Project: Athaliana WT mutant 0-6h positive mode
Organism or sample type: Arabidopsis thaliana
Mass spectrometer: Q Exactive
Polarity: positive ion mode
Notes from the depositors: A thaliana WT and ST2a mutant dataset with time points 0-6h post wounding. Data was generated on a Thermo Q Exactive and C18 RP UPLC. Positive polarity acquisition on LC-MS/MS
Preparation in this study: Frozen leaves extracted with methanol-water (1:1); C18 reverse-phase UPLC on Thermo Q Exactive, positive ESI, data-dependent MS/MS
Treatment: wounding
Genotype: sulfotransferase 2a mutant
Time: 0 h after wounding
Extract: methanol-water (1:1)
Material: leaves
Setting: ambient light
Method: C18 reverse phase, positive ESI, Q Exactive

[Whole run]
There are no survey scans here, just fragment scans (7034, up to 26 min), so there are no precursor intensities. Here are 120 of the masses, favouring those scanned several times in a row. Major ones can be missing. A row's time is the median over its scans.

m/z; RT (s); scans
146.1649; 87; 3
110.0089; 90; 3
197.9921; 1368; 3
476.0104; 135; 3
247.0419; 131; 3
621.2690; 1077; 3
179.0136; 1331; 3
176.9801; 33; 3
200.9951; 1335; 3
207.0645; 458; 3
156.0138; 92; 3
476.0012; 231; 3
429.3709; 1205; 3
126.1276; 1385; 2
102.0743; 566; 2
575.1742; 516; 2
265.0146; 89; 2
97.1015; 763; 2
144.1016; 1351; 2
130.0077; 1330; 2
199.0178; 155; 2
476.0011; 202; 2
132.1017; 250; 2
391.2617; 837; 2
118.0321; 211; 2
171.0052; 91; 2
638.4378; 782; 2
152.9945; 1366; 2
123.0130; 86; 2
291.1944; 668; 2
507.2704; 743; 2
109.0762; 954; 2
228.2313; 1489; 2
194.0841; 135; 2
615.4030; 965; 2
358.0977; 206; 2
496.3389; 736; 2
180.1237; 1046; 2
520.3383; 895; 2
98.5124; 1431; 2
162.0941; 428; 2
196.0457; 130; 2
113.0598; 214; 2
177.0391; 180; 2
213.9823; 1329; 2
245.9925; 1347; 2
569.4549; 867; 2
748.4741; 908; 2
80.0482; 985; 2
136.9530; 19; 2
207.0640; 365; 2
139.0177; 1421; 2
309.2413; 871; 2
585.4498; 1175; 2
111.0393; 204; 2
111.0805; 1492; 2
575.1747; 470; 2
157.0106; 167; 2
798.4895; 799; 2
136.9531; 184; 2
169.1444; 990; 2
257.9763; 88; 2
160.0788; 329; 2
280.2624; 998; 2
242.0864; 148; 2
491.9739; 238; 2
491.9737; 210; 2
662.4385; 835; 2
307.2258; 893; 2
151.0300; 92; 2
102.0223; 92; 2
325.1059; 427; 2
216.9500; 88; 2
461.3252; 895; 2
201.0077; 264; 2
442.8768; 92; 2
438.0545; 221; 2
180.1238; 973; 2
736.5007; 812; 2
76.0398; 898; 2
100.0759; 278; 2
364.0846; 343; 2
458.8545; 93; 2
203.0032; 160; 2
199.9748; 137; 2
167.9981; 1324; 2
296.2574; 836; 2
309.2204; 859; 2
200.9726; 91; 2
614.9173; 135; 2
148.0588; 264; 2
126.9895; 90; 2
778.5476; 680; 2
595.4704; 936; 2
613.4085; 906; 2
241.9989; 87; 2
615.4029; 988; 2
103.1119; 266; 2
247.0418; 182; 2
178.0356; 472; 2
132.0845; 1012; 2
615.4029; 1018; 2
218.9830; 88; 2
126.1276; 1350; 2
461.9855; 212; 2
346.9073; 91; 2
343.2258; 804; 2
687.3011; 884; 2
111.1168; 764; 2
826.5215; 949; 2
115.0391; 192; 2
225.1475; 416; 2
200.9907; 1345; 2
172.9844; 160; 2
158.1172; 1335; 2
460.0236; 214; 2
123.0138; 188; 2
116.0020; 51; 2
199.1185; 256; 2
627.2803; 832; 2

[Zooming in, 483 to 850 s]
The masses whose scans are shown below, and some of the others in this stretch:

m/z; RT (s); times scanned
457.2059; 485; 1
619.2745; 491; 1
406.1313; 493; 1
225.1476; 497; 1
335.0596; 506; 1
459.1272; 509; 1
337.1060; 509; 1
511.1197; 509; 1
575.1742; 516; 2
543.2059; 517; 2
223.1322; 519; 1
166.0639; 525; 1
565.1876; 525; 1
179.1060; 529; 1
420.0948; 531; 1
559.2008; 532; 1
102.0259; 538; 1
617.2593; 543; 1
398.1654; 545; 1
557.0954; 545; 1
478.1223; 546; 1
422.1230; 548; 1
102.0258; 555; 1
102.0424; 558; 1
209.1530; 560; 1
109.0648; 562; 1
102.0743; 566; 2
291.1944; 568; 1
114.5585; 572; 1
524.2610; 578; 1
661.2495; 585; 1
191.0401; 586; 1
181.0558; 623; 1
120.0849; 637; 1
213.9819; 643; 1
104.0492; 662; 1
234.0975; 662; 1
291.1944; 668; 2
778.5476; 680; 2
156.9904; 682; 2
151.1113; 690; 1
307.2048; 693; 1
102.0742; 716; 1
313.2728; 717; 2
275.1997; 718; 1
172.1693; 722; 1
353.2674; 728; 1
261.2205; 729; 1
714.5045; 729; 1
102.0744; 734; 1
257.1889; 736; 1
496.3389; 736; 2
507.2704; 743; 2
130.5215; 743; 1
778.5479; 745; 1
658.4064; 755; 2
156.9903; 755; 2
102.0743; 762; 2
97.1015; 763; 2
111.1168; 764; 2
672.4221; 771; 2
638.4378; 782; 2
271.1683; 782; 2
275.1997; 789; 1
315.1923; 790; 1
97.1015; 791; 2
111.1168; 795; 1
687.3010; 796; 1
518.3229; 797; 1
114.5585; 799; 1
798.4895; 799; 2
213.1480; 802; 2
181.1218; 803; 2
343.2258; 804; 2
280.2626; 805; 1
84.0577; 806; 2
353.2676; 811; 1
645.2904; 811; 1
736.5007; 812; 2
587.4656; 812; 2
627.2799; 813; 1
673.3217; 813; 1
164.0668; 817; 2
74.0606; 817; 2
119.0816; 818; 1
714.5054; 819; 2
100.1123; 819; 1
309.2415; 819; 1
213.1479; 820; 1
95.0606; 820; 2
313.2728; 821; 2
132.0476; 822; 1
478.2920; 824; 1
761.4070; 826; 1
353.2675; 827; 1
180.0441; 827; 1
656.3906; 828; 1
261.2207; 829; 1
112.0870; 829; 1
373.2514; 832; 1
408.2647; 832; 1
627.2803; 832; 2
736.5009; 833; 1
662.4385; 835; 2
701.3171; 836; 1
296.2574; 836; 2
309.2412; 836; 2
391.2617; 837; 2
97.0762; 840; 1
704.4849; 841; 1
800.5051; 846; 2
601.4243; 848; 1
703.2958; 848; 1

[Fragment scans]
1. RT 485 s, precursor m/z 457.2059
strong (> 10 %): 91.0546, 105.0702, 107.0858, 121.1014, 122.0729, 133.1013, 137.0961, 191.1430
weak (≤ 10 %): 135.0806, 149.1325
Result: Ion formula C22H33O10+; adduct and structure open. Likely class: Fatty Acyls.
Peak assignments:
- 91.0546 = C7H7+
- 105.0702 = C8H9+
- 107.0858 = C8H11+
- 121.1014 = C9H13+
- 122.0729 = C8H10O+•
- 133.1013 = C10H13+
- 135.0806 = C9H11O+
- 137.0961 = C9H13O+
- 149.1325 = C11H17+
- 191.1430 = C13H19O+

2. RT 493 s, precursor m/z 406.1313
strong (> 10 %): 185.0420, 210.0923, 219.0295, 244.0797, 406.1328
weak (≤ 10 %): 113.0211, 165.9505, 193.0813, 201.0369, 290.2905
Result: C15H29NNaO6S2+; most likely C15H29NO6S2 as [M+Na]+. No structure assigned.
Possible structures for C15H29NO6S2 [M+Na]+ (probability):
- 0.52 CSCCCCCCCC(=NO)SC1OC(CO)C(O)C(O)C1O
- 0.48 not listed
Peak assignments:
- 113.0211 = C3H6NaO3+
- 244.0797 = C8H15NNaO6+
- 406.1328 = C15H29NNaO6S2+ (precursor)

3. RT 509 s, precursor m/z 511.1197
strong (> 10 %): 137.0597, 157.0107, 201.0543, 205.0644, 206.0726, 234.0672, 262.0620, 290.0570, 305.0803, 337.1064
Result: C24H24NaO11+; most likely C24H24O11 as [M+Na]+. No structure assigned. Likely class: 2-arylbenzofuran flavonoids.
Possible structures for C24H24O11 [M+Na]+ (probability):
- 0.57 COc1cc(C2Oc3c(OC)cc(C=CC(=O)OC(CC(=O)O)C(=O)O)cc3C2CO)ccc1O
- 0.43 not listed
Peak assignments:
- 137.0597 = C8H9O2+
- 157.0107 = C4H6NaO5+
- 201.0543 = C12H9O3+
- 205.0644 = C15H9O+
- 206.0726 = C15H10O+•
- 290.0570 = C18H10O4+•
- 305.0803 = C17H14NaO4+
- 337.1064 = C18H18NaO5+

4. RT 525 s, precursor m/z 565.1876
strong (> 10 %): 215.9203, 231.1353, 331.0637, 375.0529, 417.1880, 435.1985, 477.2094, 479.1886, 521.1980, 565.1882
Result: C25H34NaO13+; most likely C25H34O13 as [M+Na]+. No structure assigned.
Possible structures for C25H34O13 [M+Na]+ (probability):
- 0.13 CC1=CC(=O)CC(C)(C)C1C=CC(C)OC1OC(COC(=O)CC(=O)O)C(O)C(OC(=O)CC(=O)O)C1O (in silico)
- 0.87 not listed
Peak assignments:
- 231.1353 = C13H20NaO2+
- 331.0637 = C11H16NaO10+
- 417.1880 = C21H30NaO7+
- 435.1985 = C21H32NaO8+
- 477.2094 = C23H34NaO9+
- 479.1886 = C22H32NaO10+
- 565.1882 = C25H34NaO13+ (precursor)

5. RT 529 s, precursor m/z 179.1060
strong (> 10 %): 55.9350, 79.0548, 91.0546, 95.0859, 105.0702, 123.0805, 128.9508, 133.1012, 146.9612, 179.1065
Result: Ion formula C11H15O2+; adduct and structure open.
Peak assignments:
- 79.0548 = C6H7+
- 91.0546 = C7H7+
- 95.0859 = C7H11+
- 105.0702 = C8H9+
- 123.0805 = C8H11O+
- 133.1012 = C10H13+
- 179.1065 = C11H15O2+ (precursor)

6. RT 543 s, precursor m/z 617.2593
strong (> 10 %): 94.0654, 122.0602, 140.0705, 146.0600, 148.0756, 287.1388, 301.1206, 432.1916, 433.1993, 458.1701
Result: Ion formula C33H37N4O8+; adduct and structure open. Likely class: Tetrapyrroles and derivatives.
Peak assignments:
- 94.0654 = C6H8N+
- 122.0602 = C7H8NO+
- 140.0705 = C7H10NO2+
- 146.0600 = C9H8NO+
- 148.0756 = C9H10NO+
- 287.1388 = C16H19N2O3+
- 432.1916 = C25H26N3O4+
- 433.1993 = C22H29N2O7+
- 458.1701 = C23H26N2O8+•

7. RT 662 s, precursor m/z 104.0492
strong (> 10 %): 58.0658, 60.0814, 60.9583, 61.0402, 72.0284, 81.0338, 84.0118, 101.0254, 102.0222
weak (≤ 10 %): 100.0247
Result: No formula scored well. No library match.

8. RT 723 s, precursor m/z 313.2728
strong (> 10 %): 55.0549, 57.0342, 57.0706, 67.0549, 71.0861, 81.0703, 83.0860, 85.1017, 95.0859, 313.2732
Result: Likely the lipid MG 16:0 (C19H38O4, [M+H-H2O]+).
Peak assignments:
- 55.0549 = C4H7+
- 57.0342 = C3H5O+
- 57.0706 = C4H9+
- 67.0549 = C5H7+
- 71.0861 = C5H11+
- 81.0703 = C6H9+
- 83.0860 = C6H11+
- 85.1017 = C6H13+
- 95.0859 = C7H11+
- 313.2732 = C19H37O3+ (precursor)

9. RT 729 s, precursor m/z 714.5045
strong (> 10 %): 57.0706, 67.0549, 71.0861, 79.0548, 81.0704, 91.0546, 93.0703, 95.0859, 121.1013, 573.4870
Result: Ion formula C39H73NO8P+; adduct and structure open. Likely class: Glycerophospholipids.
Peak assignments:
- 57.0706 = C4H9+
- 67.0549 = C5H7+
- 71.0861 = C5H11+
- 79.0548 = C6H7+
- 81.0704 = C6H9+
- 91.0546 = C7H7+
- 93.0703 = C7H9+
- 95.0859 = C7H11+
- 121.1013 = C9H13+

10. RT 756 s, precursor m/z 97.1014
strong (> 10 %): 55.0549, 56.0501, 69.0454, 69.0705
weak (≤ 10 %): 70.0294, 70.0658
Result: Ion formula probably C7H13+. Possibly formed in the source.
Peak assignments:
- 55.0549 = C4H7+
- 69.0705 = C5H9+

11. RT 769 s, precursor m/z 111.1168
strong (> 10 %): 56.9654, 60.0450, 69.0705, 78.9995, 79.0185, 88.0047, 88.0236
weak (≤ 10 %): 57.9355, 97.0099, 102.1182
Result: Ion formula probably C8H15+. This spectrum alone may not be enough to confirm it. Much of the strong signal is not assigned to this ion.

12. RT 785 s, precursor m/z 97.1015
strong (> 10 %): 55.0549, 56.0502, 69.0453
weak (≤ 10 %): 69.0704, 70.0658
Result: Mass differences fit C3H6 to 55.0549. By mass alone: 69.0704 C5H9+, 55.0549 C4H7+. No formula scored well. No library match.

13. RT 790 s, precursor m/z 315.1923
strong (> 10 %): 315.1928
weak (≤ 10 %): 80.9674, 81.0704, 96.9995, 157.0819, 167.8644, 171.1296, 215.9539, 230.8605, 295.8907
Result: Ion formula C18H28NaO3+; adduct and structure open. This ion alone may not settle the call.

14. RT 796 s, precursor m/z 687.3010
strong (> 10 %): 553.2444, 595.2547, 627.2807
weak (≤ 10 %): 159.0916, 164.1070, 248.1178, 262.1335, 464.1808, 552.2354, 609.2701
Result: C37H43N4O9+; most likely C37H42N4O9 as [M+H]+. No structure assigned. Likely class: Tetrapyrroles and derivatives.
Peak assignments:
- 159.0916 = C10H11N2+
- 164.1070 = C10H14NO+
- 552.2354 = C29H34N3O8+
- 627.2807 = C35H39N4O7+

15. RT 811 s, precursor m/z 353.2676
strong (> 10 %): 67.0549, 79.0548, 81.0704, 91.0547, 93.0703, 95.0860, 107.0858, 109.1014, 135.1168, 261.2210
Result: Tentatively the lipid MG 18:3 (C21H36O4, [M+H]+).
Peak assignments:
- 67.0549 = C5H7+
- 79.0548 = C6H7+
- 81.0704 = C6H9+
- 91.0547 = C7H7+
- 93.0703 = C7H9+
- 95.0860 = C7H11+
- 107.0858 = C8H11+
- 109.1014 = C8H13+
- 135.1168 = C10H15+
- 261.2210 = C18H29O+

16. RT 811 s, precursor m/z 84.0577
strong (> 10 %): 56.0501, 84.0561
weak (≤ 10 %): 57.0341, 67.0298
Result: C3H6N3+; most likely C3H5N3 as [M+H]+. No structure assigned.

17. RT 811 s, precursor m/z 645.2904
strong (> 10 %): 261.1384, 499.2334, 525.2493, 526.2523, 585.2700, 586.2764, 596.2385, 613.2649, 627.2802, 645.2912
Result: Ion formula probably C35H41N4O8+.
Peak assignments:
- 261.1384 = C18H17N2+
- 499.2334 = C28H35O8+
- 596.2385 = C34H34N3O7+
- 645.2912 = C35H41N4O8+ (precursor)

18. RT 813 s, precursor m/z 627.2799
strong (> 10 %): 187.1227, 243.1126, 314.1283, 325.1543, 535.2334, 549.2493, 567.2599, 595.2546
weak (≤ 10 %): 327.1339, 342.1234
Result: C35H39N4O7+; most likely C35H38N4O7 as [M+H]+. No structure assigned. Likely class: Tetrapyrroles and derivatives.
Peak assignments:
- 187.1227 = C12H15N2+
- 243.1126 = C14H15N2O2+
- 327.1339 = C18H19N2O4+
- 342.1234 = C21H16N3O2+
- 549.2493 = C33H33N4O4+
- 567.2599 = C33H35N4O5+
- 595.2546 = C34H35N4O6+

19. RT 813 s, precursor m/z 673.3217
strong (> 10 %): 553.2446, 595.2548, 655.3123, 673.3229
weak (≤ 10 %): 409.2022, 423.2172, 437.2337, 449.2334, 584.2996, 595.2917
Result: Ion formula probably C37H45N4O8+.
Peak assignments:
- 423.2172 = C26H31O5+
- 553.2446 = C32H33N4O5+
- 584.2996 = C31H42N3O8+
- 595.2548 = C34H35N4O6+
- 595.2917 = C35H39N4O5+
- 655.3123 = C37H43N4O7+
- 673.3229 = C37H45N4O8+ (precursor)

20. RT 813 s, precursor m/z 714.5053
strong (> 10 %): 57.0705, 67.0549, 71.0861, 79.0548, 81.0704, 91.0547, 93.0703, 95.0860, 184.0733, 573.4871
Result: Ion formula C39H73NO8P+; adduct and structure open. Likely class: Glycerophospholipids.
Peak assignments:
- 57.0705 = C4H9+
- 67.0549 = C5H7+
- 71.0861 = C5H11+
- 79.0548 = C6H7+
- 81.0704 = C6H9+
- 91.0547 = C7H7+
- 93.0703 = C7H9+
- 95.0860 = C7H11+
- 184.0733 = C5H15NO4P+
- 573.4871 = C37H65O4+

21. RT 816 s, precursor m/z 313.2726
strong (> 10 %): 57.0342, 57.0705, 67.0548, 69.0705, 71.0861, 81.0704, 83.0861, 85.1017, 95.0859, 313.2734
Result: Ion formula C19H37O3+; adduct and structure open. Likely class: Glycerolipids.
Peak assignments:
- 57.0342 = C3H5O+
- 57.0705 = C4H9+
- 67.0548 = C5H7+
- 69.0705 = C5H9+
- 71.0861 = C5H11+
- 81.0704 = C6H9+
- 83.0861 = C6H11+
- 85.1017 = C6H13+
- 95.0859 = C7H11+
- 313.2734 = C19H37O3+ (precursor)

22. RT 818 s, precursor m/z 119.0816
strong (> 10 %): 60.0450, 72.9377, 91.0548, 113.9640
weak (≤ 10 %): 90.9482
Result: Ion formula probably C4H11N2O2+.
Peak assignments:
- 60.0450 = C2H6NO+

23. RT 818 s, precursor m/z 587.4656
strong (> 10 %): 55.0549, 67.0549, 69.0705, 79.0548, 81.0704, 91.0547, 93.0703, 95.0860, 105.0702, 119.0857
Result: Ion formula probably C37H63O5+.
Peak assignments:
- 55.0549 = C4H7+
- 67.0549 = C5H7+
- 69.0705 = C5H9+
- 79.0548 = C6H7+
- 81.0704 = C6H9+
- 91.0547 = C7H7+
- 93.0703 = C7H9+
- 95.0860 = C7H11+
- 105.0702 = C8H9+
- 119.0857 = C9H11+

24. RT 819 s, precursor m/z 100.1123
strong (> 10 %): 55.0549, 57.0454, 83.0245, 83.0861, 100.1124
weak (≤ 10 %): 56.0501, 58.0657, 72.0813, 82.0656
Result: Ion formula probably C6H14N+. Likely class: Organonitrogen compounds.
Peak assignments:
- 55.0549 = C4H7+
- 56.0501 = C3H6N+
- 58.0657 = C3H8N+
- 72.0813 = C4H10N+
- 83.0861 = C6H11+
- 100.1124 = C6H14N+ (precursor)

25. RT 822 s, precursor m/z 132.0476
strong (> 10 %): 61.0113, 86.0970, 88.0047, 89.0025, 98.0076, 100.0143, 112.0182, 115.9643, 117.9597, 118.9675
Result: No formula scored well. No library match.

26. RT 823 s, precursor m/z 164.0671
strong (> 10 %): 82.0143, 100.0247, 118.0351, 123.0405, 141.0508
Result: Reads as magnesium adduct ion (MgC6H10N3O+).

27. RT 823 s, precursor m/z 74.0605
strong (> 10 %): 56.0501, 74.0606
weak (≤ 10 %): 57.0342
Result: Ion formula probably C3H8NO+.
Possible structures for C3H7NO [M+H]+ (probability):
- 0.15 2-aminoprop-2-en-1-ol, C=C(N)CO
- 0.11 N-Methylacetamide, CNC(C)=O
- 0.09 Propanamide, CCC(N)=O
- 0.08 3-aminoprop-2-en-1-ol, NC=CCO
- 0.07 Aminoacetone, CC(=O)CN
- 0.50 not listed
Peak assignments:
- 56.0501 = C3H6N+
- 57.0342 = C3H5O+
- 74.0606 = C3H8NO+ (precursor)

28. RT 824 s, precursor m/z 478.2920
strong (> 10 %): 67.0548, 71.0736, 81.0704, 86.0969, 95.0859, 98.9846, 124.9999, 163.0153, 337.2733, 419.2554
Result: Ion formula probably C23H45NO7P+. Likely class: Glycerophospholipids.
Peak assignments:
- 67.0548 = C5H7+
- 81.0704 = C6H9+
- 86.0969 = C5H12N+
- 95.0859 = C7H11+
- 98.9846 = H4O4P+
- 124.9999 = C2H6O4P+
- 163.0153 = C5H8O4P+
- 419.2554 = C21H40O6P+

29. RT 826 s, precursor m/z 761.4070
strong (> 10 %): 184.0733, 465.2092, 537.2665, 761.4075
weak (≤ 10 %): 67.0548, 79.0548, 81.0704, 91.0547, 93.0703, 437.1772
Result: By mass alone: 93.0703 C7H9+, 91.0547 C7H7+, 81.0704 C6H9+, 79.0548 C6H7+, 67.0548 C5H7+. No formula scored well. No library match.

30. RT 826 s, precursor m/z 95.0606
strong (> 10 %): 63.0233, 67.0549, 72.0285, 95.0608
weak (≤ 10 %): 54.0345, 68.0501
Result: Ion formula probably C5H7N2+. This spectrum alone may not be enough to confirm it. Much of the strong signal is not assigned to this ion.

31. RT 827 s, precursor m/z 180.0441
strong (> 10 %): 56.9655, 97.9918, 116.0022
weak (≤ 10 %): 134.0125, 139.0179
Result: Reads as calcium adduct ion (CaC6H10N3O+).

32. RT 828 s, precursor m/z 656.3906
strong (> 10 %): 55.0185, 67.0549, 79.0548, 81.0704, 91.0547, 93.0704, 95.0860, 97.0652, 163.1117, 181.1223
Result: Ion formula probably C34H59NO9P+.
Peak assignments:
- 55.0185 = C3H3O+
- 67.0549 = C5H7+
- 79.0548 = C6H7+
- 81.0704 = C6H9+
- 91.0547 = C7H7+
- 93.0704 = C7H9+
- 95.0860 = C7H11+
- 97.0652 = C6H9O+
- 163.1117 = C11H15O+
- 181.1223 = C11H17O2+

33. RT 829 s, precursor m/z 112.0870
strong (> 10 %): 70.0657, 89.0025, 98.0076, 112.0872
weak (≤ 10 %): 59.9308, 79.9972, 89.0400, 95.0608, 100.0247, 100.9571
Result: Ion formula C5H10N3+; adduct and structure open. This scan alone may not settle the call. Much of the strong signal is not assigned to this ion.

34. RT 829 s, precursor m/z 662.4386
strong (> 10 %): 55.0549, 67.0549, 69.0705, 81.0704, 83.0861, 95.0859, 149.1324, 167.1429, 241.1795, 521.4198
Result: Ion formula probably C34H65NO9P+.
Peak assignments:
- 55.0549 = C4H7+
- 67.0549 = C5H7+
- 69.0705 = C5H9+
- 81.0704 = C6H9+
- 83.0861 = C6H11+
- 95.0859 = C7H11+
- 149.1324 = C11H17+
- 167.1429 = C11H19O+
- 521.4198 = C32H57O5+

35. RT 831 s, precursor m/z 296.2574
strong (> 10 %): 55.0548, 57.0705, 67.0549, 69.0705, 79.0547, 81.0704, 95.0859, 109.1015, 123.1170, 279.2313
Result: Ion formula C18H34NO2+; adduct and structure open.
Peak assignments:
- 55.0548 = C4H7+
- 57.0705 = C4H9+
- 67.0549 = C5H7+
- 69.0705 = C5H9+
- 79.0547 = C6H7+
- 81.0704 = C6H9+
- 95.0859 = C7H11+
- 109.1015 = C8H13+
- 123.1170 = C9H15+

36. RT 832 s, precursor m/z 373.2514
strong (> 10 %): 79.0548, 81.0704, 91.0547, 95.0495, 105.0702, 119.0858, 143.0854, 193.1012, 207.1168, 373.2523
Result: Precursor ion composition C27H33O+; no structure assigned.
Peak assignments:
- 79.0548 = C6H7+
- 81.0704 = C6H9+
- 91.0547 = C7H7+
- 95.0495 = C6H7O+
- 105.0702 = C8H9+
- 119.0858 = C9H11+
- 143.0854 = C11H11+
- 193.1012 = C15H13+
- 207.1168 = C16H15+
- 373.2523 = C27H33O+ (precursor)

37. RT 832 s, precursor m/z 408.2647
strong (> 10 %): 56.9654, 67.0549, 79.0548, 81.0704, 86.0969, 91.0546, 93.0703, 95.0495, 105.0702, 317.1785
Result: By mass alone: 105.0702 C8H9+, 95.0495 C6H7O+, 93.0703 C7H9+, 91.0546 C7H7+, 86.0969 C5H12N+, 81.0704 C6H9+, 79.0548 C6H7+, 67.0549 C5H7+. Formula candidates: C25H34N3O2+, score 0.08. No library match.

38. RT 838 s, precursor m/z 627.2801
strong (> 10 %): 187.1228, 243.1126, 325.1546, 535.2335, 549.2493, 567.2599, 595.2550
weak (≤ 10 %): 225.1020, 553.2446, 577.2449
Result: C35H39N4O7+; most likely C35H38N4O7 as [M+H]+. No structure assigned. Likely class: Tetrapyrroles and derivatives.
Peak assignments:
- 187.1228 = C12H15N2+
- 225.1020 = C14H13N2O+
- 243.1126 = C14H15N2O2+
- 325.1546 = C19H21N2O3+
- 553.2446 = C32H33N4O5+
- 567.2599 = C33H35N4O5+
- 577.2449 = C34H33N4O5+
- 595.2550 = C34H35N4O6+

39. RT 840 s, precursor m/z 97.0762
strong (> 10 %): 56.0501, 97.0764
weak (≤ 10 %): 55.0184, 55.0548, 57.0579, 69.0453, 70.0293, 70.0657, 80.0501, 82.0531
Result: Ion formula C5H9N2+; adduct and structure open.
Peak assignments:
- 55.0548 = C4H7+
- 56.0501 = C3H6N+
- 69.0453 = C3H5N2+
- 70.0657 = C4H8N+
- 80.0501 = C5H6N+
- 97.0764 = C5H9N2+ (precursor)

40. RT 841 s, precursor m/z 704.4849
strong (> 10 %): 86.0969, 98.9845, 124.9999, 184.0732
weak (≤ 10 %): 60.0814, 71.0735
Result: Formula candidates: C37H71NO9P+, score 0.84. Top candidate: [M+H]+ of C37H70NO9P. Assuming C37H71NO9P+: peaks explained: 184.0732 C5H15NO4P+, 124.9999 C2H6O4P+, 98.9845 H4O4P+, 86.0969 C5H12N+, 60.0814 C3H10N+. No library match.

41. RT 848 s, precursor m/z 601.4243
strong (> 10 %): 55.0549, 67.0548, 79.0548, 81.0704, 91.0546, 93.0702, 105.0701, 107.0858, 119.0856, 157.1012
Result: Ion formula C40H57O4+; adduct and structure open. Likely class: Prenol lipids.
Peak assignments:
- 55.0549 = C4H7+
- 67.0548 = C5H7+
- 79.0548 = C6H7+
- 81.0704 = C6H9+
- 91.0546 = C7H7+
- 93.0702 = C7H9+
- 105.0701 = C8H9+
- 107.0858 = C8H11+
- 119.0856 = C9H11+
- 157.1012 = C12H13+

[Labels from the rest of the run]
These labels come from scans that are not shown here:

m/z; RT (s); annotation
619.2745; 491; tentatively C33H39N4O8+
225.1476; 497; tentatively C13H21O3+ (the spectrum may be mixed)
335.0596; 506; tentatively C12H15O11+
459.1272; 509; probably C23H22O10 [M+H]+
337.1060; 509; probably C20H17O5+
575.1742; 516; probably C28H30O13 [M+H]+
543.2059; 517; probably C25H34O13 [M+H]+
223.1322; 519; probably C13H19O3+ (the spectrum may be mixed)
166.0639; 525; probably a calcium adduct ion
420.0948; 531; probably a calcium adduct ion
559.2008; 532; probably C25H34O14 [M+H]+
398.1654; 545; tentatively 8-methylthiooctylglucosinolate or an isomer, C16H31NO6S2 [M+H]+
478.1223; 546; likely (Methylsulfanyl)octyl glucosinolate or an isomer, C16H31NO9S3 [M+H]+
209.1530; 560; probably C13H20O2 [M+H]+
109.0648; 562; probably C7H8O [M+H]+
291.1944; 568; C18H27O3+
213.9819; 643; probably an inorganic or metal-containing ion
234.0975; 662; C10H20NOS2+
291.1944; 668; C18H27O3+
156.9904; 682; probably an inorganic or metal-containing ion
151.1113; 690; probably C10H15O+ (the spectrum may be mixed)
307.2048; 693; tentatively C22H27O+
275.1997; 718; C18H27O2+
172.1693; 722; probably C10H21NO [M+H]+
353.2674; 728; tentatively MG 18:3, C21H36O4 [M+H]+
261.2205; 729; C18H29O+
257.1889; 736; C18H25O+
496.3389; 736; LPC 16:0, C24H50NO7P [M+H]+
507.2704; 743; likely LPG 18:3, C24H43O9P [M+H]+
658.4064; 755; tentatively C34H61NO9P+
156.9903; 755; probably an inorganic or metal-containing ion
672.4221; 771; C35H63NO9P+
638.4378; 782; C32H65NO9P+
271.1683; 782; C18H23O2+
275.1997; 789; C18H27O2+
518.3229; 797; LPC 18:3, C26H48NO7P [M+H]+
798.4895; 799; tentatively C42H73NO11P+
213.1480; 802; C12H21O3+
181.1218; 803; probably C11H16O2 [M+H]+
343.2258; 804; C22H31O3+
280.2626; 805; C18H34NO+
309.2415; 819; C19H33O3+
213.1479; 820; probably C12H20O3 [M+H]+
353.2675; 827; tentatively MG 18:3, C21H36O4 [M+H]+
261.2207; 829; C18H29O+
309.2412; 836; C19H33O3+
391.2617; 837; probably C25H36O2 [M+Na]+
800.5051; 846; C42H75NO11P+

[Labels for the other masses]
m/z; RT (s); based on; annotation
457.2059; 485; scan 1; C22H33O10+
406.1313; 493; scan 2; probably C15H29NO6S2 [M+Na]+
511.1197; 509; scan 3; probably C24H24O11 [M+Na]+
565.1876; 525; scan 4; probably C25H34O13 [M+Na]+
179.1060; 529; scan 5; C11H15O2+
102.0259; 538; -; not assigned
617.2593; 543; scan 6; C33H37N4O8+
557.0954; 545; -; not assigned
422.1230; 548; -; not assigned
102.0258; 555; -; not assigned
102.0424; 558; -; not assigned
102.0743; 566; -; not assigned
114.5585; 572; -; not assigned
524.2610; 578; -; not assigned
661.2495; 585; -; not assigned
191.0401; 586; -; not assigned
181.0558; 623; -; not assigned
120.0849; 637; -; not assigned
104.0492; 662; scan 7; not assigned
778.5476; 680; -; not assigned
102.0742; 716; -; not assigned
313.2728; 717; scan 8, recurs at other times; likely MG 16:0, C19H38O4 [M+H-H2O]+ (perhaps background, or a peak's tail)
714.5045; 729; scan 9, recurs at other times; C39H73NO8P+ (perhaps background, or a peak's tail)
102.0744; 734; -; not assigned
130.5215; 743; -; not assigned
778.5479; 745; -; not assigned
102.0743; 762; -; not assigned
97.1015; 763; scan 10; tentatively C7H13+
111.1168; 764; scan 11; tentatively C8H15+ (the spectrum may be mixed)
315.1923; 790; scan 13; probably C18H28NaO3+
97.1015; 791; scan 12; not assigned
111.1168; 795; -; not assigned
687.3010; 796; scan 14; probably C37H42N4O9 [M+H]+
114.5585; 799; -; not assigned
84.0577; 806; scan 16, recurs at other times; probably C3H5N3 [M+H]+ (perhaps background, or a peak's tail)
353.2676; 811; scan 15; tentatively MG 18:3, C21H36O4 [M+H]+
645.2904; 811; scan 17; tentatively C35H41N4O8+
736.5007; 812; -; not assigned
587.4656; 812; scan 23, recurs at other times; tentatively C37H63O5+ (perhaps background, or a peak's tail)
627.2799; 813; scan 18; probably C35H38N4O7 [M+H]+
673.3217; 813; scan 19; tentatively C37H45N4O8+
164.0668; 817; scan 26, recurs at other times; probably a magnesium adduct ion (perhaps background, or a peak's tail)
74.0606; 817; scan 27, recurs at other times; tentatively C3H8NO+ (perhaps background, or a peak's tail)
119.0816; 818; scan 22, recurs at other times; tentatively C4H11N2O2+ (perhaps background, or a peak's tail)
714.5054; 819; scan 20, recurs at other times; C39H73NO8P+ (perhaps background, or a peak's tail)
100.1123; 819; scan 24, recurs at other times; tentatively C6H14N+ (perhaps background, or a peak's tail)
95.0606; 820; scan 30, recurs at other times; tentatively C5H7N2+ (the spectrum may be mixed) (perhaps background, or a peak's tail)
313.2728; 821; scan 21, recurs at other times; C19H37O3+ (perhaps background, or a peak's tail)
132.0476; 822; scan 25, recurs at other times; not assigned (perhaps background, or a peak's tail)
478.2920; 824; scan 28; tentatively C23H45NO7P+
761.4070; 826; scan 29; not assigned
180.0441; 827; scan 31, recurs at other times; probably a calcium adduct ion (perhaps background, or a peak's tail)
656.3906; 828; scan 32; tentatively C34H59NO9P+
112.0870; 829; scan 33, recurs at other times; probably C5H10N3+ (the spectrum may be mixed) (perhaps background, or a peak's tail)
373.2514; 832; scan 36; C27H33O+
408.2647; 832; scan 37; not assigned
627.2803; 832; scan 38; probably C35H38N4O7 [M+H]+
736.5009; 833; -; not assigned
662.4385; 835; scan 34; tentatively C34H65NO9P+
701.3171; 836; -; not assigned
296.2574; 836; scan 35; C18H34NO2+
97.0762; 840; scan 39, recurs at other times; C5H9N2+ (perhaps background, or a peak's tail)
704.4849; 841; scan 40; not assigned
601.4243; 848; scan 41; C40H57O4+
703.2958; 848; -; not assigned